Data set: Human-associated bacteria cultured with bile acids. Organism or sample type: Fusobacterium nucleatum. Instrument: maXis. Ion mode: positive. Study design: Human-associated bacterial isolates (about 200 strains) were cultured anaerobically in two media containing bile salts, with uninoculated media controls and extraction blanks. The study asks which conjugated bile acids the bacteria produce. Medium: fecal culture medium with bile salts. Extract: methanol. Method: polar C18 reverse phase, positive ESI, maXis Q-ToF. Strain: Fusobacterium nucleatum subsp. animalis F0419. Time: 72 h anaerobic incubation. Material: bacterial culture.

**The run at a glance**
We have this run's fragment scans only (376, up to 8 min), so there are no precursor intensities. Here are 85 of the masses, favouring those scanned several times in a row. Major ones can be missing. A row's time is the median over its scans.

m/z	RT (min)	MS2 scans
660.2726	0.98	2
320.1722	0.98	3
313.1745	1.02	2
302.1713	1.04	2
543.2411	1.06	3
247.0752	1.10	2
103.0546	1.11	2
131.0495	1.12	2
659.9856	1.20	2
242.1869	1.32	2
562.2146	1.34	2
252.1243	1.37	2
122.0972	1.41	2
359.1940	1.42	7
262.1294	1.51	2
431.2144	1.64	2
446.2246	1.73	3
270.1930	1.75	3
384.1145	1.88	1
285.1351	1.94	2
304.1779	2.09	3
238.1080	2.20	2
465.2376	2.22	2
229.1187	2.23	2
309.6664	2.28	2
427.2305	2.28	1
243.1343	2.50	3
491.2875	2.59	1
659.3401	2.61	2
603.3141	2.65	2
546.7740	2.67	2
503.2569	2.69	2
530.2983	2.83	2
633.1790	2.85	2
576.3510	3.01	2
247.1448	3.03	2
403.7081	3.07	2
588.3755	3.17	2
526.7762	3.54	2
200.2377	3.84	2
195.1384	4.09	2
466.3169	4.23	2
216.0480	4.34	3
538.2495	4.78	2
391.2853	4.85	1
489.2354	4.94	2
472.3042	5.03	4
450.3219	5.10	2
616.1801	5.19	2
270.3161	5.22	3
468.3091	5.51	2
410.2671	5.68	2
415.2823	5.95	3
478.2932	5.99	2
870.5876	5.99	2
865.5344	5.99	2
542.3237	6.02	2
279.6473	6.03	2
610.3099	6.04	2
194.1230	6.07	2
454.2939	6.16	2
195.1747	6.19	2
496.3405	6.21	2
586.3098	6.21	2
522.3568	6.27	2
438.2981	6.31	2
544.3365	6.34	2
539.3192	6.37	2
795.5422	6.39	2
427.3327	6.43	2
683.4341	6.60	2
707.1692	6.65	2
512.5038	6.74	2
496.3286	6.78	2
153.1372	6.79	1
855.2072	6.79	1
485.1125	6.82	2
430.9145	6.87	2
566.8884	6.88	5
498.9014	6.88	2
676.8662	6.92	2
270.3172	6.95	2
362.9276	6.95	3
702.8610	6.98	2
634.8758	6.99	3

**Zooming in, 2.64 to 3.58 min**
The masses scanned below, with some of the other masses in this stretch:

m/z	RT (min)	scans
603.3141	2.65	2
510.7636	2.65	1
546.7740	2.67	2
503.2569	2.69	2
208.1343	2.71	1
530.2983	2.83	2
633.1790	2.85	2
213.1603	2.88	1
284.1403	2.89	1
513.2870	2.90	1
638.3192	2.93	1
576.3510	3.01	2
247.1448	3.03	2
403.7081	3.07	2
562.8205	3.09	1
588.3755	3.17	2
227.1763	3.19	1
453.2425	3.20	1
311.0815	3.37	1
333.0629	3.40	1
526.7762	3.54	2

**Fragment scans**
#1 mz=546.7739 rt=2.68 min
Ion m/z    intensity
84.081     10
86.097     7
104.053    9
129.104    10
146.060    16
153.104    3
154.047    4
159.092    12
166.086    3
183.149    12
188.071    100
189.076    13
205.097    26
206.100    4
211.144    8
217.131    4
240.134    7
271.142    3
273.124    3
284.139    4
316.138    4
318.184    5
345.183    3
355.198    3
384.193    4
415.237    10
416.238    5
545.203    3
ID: Fragments with one fitting formula: 159.092 C10H11N2+, 86.097 C5H12N+, 84.081 C5H10N+.

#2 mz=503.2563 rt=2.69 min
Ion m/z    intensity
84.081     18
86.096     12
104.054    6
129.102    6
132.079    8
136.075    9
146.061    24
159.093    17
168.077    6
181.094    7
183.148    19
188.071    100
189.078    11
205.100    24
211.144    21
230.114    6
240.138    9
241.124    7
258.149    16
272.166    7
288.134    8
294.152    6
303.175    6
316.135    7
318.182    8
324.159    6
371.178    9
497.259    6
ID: Fragments with one fitting formula: 168.077 C7H10N3O2+, 86.096 C5H12N+, 84.081 C5H10N+. Commonly read as 84.081 (lysine or pipecolate immonium), though other structures fit.

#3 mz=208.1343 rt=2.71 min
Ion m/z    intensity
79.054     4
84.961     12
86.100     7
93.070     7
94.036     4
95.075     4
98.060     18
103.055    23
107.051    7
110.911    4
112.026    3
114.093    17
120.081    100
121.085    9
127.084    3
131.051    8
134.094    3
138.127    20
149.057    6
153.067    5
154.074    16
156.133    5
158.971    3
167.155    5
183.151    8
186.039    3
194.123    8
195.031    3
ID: Ion formula C12H18NO2+; adduct and structure open. This scan alone may not settle the call.
Assigned peaks: 138.127 = C9H16N+ (loss of C3H2O2) | 120.081 = C8H10N+ (loss of C4H8O2) | 103.055 = C8H7+ (loss of C4H11NO2) | 98.060 = C5H8NO+ (loss of C7H10O) | 93.070 = C7H9+ (loss of C5H9NO2) | 79.054 = C6H7+ (loss of C6H11NO2)

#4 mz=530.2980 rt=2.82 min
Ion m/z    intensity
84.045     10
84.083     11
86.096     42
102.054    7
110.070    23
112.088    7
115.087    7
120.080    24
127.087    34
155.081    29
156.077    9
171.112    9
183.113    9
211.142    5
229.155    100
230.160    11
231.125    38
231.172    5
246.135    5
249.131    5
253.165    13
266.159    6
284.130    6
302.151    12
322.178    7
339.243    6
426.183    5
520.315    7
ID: Best ion formula, uncertain: C27H40N5O6+. This scan alone may not settle the call.
Assigned peaks: 339.243 = C22H31N2O+ (loss of C5H9N3O5) | 302.151 = C16H20N3O3+ | 284.130 = C17H18NO3+ | 231.125 = C12H15N4O+ | 229.155 = C11H21N2O3+ | 183.113 = C9H15N2O2+ | 156.077 = C6H10N3O2+ | 155.081 = C7H11N2O2+ | 127.087 = C6H11N2O+ | 115.087 = C5H11N2O+ | 112.088 = C5H10N3+ | 86.096 = C5H12N+ | 84.045 = C4H6NO+
Candidates for C27H39N5O6 [M+H]+, with the chance of each: CCC(C)C(NC(=O)C1CCCN1C(=O)C(Cc1ccccc1)NC(=O)C1CCCN1C(=O)CN)C(=O)O: 11% | CC(C)CC(NC(=O)C1CCCN1C(=O)C(Cc1ccccc1)NC(=O)C1CCCN1C(=O)CN)C(=O)O: 3% | something else: 86%

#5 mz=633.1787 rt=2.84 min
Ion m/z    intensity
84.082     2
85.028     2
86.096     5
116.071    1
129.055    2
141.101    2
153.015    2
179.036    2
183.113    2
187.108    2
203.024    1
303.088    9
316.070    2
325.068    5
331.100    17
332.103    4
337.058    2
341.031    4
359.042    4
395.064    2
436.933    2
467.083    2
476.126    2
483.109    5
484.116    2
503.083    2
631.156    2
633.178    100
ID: Fragments with one fitting formula: 116.071 C5H10NO2+, 86.096 C5H12N+, 85.028 C4H5O2+. Commonly read as 86.096 (leucine or isoleucine immonium), though other structures fit.

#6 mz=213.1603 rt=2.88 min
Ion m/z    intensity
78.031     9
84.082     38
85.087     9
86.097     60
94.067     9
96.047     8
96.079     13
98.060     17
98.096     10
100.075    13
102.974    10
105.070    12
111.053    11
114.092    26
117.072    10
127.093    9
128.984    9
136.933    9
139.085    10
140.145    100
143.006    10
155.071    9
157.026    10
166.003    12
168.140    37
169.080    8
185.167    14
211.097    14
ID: Best ion formula, uncertain: C11H21N2O2+. Some main peaks are unassigned, so the spectrum may be mixed.

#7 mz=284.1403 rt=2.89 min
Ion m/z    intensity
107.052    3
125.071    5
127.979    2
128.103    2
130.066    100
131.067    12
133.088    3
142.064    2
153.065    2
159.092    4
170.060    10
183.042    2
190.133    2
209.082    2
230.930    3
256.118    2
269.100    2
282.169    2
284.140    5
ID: [M+H]+ of C16H17N3O2; a weak lead is cyclo(L-Trp-L-Pro), O=C1NC(Cc2c[nH]c3ccccc23)C(=O)N2CCCC12 or something close to it. This scan alone may not settle the call.
Assigned peaks: 284.140 = C16H18N3O2+ precursor | 170.060 = C11H8NO+ (loss of C5H10N2O) | 130.066 = C9H8N+ (loss of C7H10N2O2) | 125.071 = C6H9N2O+ (loss of C10H9NO)

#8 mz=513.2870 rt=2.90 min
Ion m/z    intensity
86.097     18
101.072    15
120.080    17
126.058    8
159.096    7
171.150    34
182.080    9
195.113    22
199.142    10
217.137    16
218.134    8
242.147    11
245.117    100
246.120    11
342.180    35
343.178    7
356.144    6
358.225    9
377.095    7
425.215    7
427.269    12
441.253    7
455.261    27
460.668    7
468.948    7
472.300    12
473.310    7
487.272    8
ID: Fragments with one fitting formula: 171.150 C9H19N2O+, 101.072 C4H9N2O+, 86.097 C5H12N+. Commonly read as 86.097 (leucine or isoleucine immonium), though other structures fit.

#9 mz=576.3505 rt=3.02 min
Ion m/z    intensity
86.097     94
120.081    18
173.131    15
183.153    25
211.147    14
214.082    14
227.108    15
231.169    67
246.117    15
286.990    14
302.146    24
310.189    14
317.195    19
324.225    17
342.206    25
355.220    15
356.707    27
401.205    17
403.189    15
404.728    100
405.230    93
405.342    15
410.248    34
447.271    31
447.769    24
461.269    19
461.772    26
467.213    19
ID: Fragments with one fitting formula: 120.081 C8H10N+, 86.097 C5H12N+. Commonly read as 120.081 (phenylalanine immonium), 86.097 (leucine or isoleucine immonium), though other structures fit.

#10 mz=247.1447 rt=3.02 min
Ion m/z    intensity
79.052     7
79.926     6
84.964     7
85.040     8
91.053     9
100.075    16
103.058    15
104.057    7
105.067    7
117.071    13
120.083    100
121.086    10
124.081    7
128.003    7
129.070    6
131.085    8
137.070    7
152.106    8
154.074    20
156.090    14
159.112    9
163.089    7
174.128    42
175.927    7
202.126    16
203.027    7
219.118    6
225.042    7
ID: Best ion formula, uncertain: C14H19N2O2+. Some main peaks are unassigned, so the spectrum may be mixed.

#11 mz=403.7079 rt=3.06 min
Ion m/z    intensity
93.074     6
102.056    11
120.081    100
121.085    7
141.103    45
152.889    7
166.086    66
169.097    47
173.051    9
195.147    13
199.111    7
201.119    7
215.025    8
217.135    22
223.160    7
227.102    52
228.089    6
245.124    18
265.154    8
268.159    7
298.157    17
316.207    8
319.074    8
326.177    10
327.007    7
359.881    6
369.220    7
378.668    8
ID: Fragments with one fitting formula: 141.103 C7H13N2O+, 120.081 C8H10N+. Commonly read as 120.081 (phenylalanine immonium), though other structures fit.

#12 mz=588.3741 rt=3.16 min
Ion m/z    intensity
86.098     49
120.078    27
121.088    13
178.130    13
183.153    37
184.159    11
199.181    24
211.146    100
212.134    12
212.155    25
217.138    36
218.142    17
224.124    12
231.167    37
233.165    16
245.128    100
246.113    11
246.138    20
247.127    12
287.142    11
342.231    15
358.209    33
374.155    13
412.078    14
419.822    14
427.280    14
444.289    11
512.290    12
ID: Best ion formula, uncertain: C31H50N5O6+.
Assigned peaks: 512.290 = C29H40N2O6+• | 427.280 = C22H39N2O6+ (loss of C9H11N3) | 358.209 = C15H28N5O5+ | 246.138 = C14H18N2O2+• | 246.113 = C14H16NO3+ | 233.165 = C14H21N2O+ | 224.124 = C7H18N3O5+ | 199.181 = C11H23N2O+ | 178.130 = C5H16N5O2+ | 121.088 = C8H11N+• | 86.098 = C5H12N+
Candidates for C31H49N5O6 [M+H]+, with the chance of each: CCC(C)C(NC(=O)C1CCCN1C(=O)C(N)Cc1ccccc1)C(=O)NC(C(=O)NC(CC(C)C)C(=O)O)C(C)C (in silico): 5% | CCC(C)C(NC(=O)C1CCCN1C(=O)C(N)Cc1ccccc1)C(=O)NC(CC(C)C)C(=O)NC(C(=O)O)C(C)C: 5% | CCC(C)C(NC(=O)C(NC(=O)C1CCCN1C(=O)C(N)Cc1ccccc1)C(C)CC)C(=O)NC(C(=O)O)C(C)C: 4% | CC(C)CC(N)C(=O)NC(Cc1ccccc1)C(=O)N1CCCC1C(=O)NC(CC(C)C)C(=O)NC(C(=O)O)C(C)C (in silico): 3% | something else: 83%

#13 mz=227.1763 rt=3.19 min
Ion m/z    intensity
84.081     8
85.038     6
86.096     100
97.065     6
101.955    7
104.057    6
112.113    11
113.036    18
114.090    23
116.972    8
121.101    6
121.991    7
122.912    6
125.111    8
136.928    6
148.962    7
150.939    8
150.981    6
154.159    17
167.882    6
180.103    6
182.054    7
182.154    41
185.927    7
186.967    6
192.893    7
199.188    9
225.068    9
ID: Best ion formula, uncertain: C12H23N2O2+. Likely class: Carboxylic acids and derivatives.
Assigned peaks: 182.154 = C11H20NO+ (loss of CH3NO) | 154.159 = C10H20N+ (loss of C2H3NO2) | 121.101 = C9H13+ (loss of C3H10N2O2) | 113.036 = C4H5N2O2+ (loss of C8H18) | 112.113 = C7H14N+ (loss of C5H9NO2) | 97.065 = C6H9O+ (loss of C6H14N2O) | 86.096 = C5H12N+ (loss of C7H11NO2) | 84.081 = C5H10N+ (loss of C7H13NO2)

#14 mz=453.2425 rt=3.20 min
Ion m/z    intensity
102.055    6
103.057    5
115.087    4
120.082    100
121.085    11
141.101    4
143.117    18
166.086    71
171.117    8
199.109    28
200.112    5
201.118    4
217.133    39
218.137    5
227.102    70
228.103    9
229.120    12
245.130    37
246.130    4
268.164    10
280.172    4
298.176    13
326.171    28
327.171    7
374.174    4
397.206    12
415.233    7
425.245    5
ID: Fragments with one fitting formula: 171.117 C13H15+, 120.082 C8H10N+, 102.055 C4H8NO2+. Commonly read as 120.082 (phenylalanine immonium), though other structures fit.

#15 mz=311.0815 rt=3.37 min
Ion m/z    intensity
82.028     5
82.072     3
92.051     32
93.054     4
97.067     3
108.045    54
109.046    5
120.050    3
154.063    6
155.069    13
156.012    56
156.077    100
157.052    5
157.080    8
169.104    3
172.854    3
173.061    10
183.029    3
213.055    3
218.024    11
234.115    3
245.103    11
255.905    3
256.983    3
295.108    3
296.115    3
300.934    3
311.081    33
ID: [M+H]+ of C12H14N4O4S. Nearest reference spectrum Sulfadimethoxine, COc1cc(NS(=O)(=O)c2ccc(N)cc2)nc(OC)n1; the fit is partial, so an isomer is as likely. The isomer Sulfadoxine (COc1ncnc(NS(=O)(=O)c2ccc(N)cc2)c1OC) fits about as well. (Benzene and substituted derivatives).
Assigned peaks: 311.081 = C12H15N4O4S+ precursor | 245.103 = C12H13N4O2+ (loss of H2O2S) | 218.024 = C6H8N3O4S+ (loss of C6H7N) | 156.077 = C6H10N3O2+ (loss of C6H5NO2S) | 156.012 = C6H6NO2S+ (loss of C6H9N3O2) | 155.069 = C6H9N3O2+• | 108.045 = C6H6NO+

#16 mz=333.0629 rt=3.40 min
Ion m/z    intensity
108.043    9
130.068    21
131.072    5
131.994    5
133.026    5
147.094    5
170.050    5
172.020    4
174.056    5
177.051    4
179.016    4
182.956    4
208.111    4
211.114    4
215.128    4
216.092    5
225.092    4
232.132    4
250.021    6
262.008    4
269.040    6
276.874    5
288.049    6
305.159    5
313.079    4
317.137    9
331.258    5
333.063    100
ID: Elutes with scan 15, and the two masses fit one molecule, C12H14N4O4S, as [M+H]+ there and [M+Na]+ here. That would make the ion C12H14N4NaO4S+.

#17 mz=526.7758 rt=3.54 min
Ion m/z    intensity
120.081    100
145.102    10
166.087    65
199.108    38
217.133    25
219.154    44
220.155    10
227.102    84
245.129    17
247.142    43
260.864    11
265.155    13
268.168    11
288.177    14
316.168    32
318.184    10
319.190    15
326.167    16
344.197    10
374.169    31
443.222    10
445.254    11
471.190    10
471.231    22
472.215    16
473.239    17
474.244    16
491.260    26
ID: Fragments with one fitting formula: 166.087 C9H12NO2+, 145.102 C11H13+, 120.081 C8H10N+. Commonly read as 120.081 (phenylalanine immonium), though other structures fit.

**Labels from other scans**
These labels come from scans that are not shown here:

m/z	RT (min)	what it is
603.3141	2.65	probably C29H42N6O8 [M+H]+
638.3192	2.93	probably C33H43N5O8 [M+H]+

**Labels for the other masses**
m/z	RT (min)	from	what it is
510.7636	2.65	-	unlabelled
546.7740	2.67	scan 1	unlabelled
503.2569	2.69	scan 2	unlabelled
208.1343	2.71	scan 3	probably C12H18NO2+
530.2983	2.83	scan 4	tentatively C27H40N5O6+
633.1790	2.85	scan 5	unlabelled
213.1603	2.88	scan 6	tentatively C11H21N2O2+ (the spectrum may be mixed)
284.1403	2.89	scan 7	tentatively cyclo(L-Trp-L-Pro) or an isomer, C16H17N3O2 [M+H]+
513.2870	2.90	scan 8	unlabelled
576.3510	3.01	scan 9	unlabelled
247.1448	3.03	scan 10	tentatively C14H19N2O2+ (the spectrum may be mixed)
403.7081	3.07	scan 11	unlabelled
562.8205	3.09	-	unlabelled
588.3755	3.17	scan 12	tentatively C31H50N5O6+
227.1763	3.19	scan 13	tentatively C12H23N2O2+
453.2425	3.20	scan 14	unlabelled
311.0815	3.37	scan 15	tentatively Sulfadimethoxine or an isomer, C12H14N4O4S [M+H]+, often an added standard
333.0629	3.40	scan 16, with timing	probably [M+Na]+ of the molecule that gives 311.0815 (tentatively Sulfadimethoxine or an isomer), often an added standard
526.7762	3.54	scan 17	unlabelled

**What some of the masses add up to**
- At 3.37 min, 2 masses probably come from one molecule, tentatively Sulfadimethoxine or an isomer (C12H14N4O4S), often an added standard: 311.0815 [M+H]+ and 333.0629 [M+Na]+.